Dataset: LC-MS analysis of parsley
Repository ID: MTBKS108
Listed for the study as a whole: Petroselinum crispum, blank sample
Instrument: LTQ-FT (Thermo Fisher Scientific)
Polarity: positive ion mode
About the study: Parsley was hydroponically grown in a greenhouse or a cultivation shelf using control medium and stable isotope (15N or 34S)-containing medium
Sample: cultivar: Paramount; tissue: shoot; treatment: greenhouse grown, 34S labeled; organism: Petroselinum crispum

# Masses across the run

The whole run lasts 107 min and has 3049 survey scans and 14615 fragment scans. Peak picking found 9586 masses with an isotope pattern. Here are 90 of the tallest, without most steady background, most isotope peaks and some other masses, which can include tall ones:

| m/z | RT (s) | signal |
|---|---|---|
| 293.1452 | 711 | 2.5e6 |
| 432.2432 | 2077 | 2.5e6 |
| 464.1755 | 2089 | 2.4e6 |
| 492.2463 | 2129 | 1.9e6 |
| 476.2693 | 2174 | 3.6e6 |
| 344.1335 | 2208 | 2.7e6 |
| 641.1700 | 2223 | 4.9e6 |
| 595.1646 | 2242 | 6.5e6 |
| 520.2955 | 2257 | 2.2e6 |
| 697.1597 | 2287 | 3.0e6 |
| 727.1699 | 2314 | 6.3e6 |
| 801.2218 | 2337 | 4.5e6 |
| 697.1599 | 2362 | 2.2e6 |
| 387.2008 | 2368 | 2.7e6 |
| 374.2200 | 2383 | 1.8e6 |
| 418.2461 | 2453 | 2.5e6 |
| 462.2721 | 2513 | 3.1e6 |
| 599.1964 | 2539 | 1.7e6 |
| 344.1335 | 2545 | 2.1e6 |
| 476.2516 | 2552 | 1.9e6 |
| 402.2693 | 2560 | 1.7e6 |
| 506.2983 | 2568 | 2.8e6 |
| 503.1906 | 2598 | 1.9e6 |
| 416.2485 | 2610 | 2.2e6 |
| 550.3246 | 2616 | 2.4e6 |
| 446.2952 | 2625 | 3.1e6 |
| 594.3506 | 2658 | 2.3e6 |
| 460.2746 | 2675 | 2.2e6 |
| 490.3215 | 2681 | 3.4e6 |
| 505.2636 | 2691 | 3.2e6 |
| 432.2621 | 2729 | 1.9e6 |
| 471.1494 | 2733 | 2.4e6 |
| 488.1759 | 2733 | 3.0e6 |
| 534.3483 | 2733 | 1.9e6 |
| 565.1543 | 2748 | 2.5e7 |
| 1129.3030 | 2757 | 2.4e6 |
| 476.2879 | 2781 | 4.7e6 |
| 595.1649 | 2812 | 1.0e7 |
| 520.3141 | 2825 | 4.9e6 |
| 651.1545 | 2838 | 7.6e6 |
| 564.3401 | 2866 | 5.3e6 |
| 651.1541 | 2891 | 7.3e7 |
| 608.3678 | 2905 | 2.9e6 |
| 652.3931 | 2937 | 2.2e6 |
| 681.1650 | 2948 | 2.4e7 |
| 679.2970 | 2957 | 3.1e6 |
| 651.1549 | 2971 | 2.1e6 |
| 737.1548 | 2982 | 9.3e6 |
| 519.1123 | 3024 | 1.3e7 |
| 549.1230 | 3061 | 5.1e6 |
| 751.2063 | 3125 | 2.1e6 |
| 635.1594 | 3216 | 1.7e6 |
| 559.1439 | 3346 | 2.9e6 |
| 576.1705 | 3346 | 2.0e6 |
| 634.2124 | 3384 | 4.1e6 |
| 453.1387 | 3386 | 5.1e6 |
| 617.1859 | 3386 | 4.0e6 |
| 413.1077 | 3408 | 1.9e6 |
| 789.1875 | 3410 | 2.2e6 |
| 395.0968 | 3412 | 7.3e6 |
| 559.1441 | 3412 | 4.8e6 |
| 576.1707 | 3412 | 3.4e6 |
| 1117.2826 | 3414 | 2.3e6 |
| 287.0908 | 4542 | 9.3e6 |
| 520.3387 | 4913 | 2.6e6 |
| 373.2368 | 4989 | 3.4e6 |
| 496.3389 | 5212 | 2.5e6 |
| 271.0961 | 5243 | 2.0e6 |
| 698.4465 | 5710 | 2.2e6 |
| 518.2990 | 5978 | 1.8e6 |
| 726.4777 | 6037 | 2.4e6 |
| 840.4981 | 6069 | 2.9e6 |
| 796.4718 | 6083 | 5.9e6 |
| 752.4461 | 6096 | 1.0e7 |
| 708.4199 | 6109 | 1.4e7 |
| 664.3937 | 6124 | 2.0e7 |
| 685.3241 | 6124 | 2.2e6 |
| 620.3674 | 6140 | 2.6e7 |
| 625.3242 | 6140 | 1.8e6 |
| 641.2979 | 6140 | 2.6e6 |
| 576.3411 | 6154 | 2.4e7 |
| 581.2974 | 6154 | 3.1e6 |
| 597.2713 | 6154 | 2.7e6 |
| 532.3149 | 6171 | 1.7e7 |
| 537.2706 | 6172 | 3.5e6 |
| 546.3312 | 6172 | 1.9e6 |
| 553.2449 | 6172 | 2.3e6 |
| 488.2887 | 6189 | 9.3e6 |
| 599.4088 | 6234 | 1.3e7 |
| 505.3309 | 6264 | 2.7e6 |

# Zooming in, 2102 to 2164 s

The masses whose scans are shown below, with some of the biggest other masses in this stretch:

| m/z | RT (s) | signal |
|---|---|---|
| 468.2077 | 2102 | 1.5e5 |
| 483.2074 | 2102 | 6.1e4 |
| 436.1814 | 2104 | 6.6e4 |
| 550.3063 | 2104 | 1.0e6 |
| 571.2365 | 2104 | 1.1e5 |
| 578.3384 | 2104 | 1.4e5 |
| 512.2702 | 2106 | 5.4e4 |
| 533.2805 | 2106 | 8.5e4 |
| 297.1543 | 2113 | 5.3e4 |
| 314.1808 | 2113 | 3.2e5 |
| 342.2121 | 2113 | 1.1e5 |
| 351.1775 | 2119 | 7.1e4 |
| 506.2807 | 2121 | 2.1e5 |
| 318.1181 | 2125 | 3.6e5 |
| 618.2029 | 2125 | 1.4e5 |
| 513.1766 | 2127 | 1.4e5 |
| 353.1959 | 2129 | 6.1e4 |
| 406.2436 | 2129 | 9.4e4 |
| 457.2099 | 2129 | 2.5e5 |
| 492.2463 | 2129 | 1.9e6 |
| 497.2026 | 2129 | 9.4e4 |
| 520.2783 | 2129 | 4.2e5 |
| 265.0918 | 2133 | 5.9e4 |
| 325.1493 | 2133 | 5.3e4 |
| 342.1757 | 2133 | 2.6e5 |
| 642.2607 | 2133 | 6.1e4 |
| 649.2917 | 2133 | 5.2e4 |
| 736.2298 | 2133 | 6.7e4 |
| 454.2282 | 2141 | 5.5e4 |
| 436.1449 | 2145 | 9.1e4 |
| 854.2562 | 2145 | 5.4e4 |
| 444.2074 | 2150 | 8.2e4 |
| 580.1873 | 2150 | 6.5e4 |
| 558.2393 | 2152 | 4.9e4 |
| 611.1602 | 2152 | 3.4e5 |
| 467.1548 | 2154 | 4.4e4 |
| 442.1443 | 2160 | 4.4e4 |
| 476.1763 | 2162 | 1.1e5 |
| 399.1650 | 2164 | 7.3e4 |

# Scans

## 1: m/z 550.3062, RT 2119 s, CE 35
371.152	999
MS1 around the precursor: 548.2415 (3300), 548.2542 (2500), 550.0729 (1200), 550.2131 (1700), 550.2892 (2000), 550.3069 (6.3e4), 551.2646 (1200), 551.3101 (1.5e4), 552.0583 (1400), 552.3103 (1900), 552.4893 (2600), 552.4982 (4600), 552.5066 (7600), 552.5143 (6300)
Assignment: The ion is C22H48NO14+. A better scan would help confirm this. Some main peaks are unassigned, so the spectrum may be mixed.

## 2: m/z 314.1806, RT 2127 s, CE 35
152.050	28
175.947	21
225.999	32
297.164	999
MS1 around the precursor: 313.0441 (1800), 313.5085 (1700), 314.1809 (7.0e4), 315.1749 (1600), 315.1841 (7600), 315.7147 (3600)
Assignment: Tentative composition C12H28NO8+. This ion alone may not settle the call. Some main peaks are unassigned, so the spectrum may be mixed.

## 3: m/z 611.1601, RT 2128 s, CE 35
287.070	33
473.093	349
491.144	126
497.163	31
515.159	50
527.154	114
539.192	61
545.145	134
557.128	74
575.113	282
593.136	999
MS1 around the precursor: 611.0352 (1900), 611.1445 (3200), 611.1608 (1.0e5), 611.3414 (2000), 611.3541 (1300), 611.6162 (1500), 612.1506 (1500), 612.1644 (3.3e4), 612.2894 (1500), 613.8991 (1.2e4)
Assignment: Tentative composition C27H31O16+. A better scan would help confirm this. Some main peaks are unassigned, so the spectrum may be mixed.

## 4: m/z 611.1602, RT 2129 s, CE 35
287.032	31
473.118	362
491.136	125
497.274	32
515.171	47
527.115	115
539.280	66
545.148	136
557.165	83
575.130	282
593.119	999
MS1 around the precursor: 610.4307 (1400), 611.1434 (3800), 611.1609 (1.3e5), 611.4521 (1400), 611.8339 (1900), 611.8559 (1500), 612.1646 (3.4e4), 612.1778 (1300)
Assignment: Tentative composition C27H31O16+. A better scan would help confirm this.

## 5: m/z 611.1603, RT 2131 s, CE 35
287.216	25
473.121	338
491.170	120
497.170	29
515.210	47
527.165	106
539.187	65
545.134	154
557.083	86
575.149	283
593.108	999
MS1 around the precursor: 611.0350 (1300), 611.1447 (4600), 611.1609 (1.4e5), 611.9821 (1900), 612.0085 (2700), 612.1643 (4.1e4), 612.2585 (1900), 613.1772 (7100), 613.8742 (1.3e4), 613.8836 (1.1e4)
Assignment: Tentative composition C27H31O16+. A better scan would help confirm this. Some main peaks are unassigned, so the spectrum may be mixed.

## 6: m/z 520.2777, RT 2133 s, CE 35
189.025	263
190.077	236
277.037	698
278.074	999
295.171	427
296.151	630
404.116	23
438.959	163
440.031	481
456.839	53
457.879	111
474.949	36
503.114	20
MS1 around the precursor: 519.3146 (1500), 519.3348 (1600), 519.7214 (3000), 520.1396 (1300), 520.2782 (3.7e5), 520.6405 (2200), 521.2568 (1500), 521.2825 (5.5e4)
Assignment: Ranked ion formulas (unconfirmed): C23H43N3O8P+ 0.25. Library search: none.

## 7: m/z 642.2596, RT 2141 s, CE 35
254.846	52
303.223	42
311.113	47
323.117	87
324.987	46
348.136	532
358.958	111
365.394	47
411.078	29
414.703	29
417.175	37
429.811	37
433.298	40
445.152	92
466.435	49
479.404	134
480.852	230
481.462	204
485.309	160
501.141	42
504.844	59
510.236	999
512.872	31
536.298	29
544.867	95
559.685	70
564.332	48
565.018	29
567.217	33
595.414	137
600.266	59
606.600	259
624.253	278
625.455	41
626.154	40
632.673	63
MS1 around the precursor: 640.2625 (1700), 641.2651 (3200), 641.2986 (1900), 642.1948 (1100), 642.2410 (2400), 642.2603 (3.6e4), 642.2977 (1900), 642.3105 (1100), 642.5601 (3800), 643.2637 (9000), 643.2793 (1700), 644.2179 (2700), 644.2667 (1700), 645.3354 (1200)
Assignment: Ranked ion formulas (unconfirmed): C37H41NO7P+ 0.11. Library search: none.

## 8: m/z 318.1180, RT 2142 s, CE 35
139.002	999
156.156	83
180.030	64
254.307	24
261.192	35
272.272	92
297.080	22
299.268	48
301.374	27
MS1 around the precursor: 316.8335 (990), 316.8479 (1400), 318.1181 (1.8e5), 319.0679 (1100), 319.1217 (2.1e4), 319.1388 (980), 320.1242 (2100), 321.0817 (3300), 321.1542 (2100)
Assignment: Ranked ion formulas (unconfirmed): C13H20NO8+ 0.15. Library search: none.

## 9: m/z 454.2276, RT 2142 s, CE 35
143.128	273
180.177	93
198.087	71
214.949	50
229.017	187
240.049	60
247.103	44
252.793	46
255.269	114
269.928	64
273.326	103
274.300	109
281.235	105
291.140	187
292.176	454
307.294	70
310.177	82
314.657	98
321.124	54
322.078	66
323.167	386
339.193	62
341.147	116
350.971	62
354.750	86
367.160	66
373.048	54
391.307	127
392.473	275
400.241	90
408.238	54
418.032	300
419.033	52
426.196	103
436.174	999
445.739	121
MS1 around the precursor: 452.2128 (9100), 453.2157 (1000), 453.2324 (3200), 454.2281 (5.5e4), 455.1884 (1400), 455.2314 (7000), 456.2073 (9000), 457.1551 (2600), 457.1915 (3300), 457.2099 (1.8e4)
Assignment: Mass differences fit C2H4 to 426.196, C6H10O5 to 292.176. No formula scored well. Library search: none.

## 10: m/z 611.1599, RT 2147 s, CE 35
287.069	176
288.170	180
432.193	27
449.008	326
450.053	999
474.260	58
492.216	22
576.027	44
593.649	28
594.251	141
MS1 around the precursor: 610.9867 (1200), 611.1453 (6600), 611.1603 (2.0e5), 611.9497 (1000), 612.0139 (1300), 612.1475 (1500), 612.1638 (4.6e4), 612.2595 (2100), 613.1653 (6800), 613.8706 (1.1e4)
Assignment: Tentative composition C27H31O16+. A better scan would help confirm this. Some main peaks are unassigned, so the spectrum may be mixed.

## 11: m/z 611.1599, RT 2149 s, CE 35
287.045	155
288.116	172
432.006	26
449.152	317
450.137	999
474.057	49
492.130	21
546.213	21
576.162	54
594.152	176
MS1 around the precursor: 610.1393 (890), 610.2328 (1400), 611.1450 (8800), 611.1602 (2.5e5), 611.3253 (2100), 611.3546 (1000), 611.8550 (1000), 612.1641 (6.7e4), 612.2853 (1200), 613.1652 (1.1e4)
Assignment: Tentative composition C27H31O16+. A better scan would help confirm this. (p = 0.70).
Annotated peaks:
m/z 450.137 C18H26O13+•
m/z 288.116 C20H16O2+•

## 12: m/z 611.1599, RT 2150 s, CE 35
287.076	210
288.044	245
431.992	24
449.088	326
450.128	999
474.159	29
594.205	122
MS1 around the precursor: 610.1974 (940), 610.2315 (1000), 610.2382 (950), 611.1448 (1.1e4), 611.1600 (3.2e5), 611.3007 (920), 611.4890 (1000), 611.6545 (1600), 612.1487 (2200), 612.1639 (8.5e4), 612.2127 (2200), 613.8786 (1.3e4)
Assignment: Tentative composition C27H31O16+. A better scan would help confirm this.

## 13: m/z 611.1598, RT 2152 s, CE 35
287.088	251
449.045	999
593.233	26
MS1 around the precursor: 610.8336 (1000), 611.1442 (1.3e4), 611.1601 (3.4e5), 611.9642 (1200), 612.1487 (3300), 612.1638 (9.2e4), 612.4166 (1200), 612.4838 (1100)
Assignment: Tentative composition C27H31O16+. A better scan would help confirm this. Some main peaks are unassigned, so the spectrum may be mixed.

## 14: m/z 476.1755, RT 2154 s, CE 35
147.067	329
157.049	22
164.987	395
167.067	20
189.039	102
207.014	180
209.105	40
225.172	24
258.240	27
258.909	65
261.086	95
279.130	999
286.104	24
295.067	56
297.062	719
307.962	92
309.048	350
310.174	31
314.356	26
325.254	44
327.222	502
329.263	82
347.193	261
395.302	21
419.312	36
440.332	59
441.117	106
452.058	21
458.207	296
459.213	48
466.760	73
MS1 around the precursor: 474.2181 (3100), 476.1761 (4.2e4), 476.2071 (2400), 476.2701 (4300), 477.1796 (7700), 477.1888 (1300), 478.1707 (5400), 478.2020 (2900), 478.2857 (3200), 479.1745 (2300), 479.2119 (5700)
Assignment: The ion is C20H30NO12+. A better scan would help confirm this.

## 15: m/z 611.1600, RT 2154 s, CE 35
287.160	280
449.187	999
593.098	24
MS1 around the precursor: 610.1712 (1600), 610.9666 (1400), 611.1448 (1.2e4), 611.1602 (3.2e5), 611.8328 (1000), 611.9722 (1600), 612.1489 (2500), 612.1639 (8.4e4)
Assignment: Tentative composition C27H31O16+. A better scan would help confirm this. Some main peaks are unassigned, so the spectrum may be mixed.

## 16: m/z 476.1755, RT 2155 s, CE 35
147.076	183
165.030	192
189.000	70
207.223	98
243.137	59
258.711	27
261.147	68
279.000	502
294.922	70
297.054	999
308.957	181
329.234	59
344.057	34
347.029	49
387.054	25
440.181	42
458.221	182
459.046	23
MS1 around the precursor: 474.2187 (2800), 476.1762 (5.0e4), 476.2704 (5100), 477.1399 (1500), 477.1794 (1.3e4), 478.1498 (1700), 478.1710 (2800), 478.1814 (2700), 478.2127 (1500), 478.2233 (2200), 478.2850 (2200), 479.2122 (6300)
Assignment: The ion is C20H30NO12+. A better scan would help confirm this. Some main peaks are unassigned, so the spectrum may be mixed.

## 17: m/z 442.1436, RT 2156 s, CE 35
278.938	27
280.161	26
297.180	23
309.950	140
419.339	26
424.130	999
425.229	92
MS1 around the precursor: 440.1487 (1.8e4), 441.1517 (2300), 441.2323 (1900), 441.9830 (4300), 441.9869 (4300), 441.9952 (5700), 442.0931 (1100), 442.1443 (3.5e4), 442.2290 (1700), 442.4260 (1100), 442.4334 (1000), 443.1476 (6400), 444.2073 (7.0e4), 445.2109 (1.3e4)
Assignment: Ranked ion formulas (unconfirmed): C19H22F2N3O7+ 0.09. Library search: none.

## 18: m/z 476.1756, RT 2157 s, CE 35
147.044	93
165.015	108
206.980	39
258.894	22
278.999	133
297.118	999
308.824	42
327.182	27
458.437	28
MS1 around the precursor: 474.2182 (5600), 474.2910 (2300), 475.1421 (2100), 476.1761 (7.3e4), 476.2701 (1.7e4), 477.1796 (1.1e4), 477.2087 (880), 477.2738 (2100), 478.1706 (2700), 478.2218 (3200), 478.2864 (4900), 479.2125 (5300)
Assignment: Likely formula C20H26O12 ([M+NH4]+, ion C20H30NO12+). A better scan would help confirm this. (p = 0.91).
Annotated peaks:
m/z 297.118 C11H21O9+
m/z 278.999 C8H7O11+
m/z 147.044 C9H7O2+

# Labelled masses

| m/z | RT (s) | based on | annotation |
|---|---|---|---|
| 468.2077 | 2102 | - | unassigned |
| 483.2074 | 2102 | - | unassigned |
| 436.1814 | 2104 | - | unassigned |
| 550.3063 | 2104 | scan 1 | probably C22H48NO14+ (the spectrum may be mixed), which with 533.2805 and 571.2365 fits [M+NH4]+ of C22H44O14, in a PEG-type series, so probably a contaminant |
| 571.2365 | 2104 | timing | probably [M+K]+ of the molecule that gives 550.3063 (C22H44O14), in a PEG-type series, so probably a contaminant |
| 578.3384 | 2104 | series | probably an ethoxylated polymer, in a series 44.026 Da apart in neutral mass |
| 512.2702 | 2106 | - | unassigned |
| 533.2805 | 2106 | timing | probably [M+H]+ of the molecule that gives 550.3063 (C22H44O14), in a PEG-type series, so probably a contaminant |
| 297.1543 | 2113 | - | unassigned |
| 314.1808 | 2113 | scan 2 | tentatively C12H28NO8+ (the spectrum may be mixed), in a PEG-type series, so probably a contaminant |
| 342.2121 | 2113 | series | probably an ethoxylated polymer, in a series 44.026 Da apart in neutral mass |
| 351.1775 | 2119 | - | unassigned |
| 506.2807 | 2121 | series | probably an ethoxylated polymer, in a series 44.026 Da apart in neutral mass |
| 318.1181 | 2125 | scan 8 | unassigned |
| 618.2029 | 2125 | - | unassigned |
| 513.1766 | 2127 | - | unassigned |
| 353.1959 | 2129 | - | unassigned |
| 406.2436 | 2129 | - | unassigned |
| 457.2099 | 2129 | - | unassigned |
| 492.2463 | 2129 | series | probably an ethoxylated polymer, in a series 44.026 Da apart in neutral mass |
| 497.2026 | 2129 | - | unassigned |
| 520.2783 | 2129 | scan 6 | unassigned |
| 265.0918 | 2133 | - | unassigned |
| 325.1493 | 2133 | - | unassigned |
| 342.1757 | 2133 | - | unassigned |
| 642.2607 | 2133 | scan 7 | unassigned |
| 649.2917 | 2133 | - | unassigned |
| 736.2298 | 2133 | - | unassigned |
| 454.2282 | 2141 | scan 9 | unassigned |
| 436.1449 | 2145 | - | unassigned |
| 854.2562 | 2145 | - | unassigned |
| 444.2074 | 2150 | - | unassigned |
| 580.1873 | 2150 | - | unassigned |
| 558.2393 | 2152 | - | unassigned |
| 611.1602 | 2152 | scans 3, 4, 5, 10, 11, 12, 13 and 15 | tentatively C27H31O16+ (the spectrum may be mixed) |
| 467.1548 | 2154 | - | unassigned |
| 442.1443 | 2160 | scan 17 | unassigned |
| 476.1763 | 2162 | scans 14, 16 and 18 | probably C20H26O12 [M+NH4]+ |
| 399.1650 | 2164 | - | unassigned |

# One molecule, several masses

- At 2104 s, 3 masses probably come from one molecule, C22H44O14, in a PEG-type series, so probably a contaminant: 550.3063 [M+NH4]+, 533.2805 [M+H]+ and 571.2365 [M+K]+.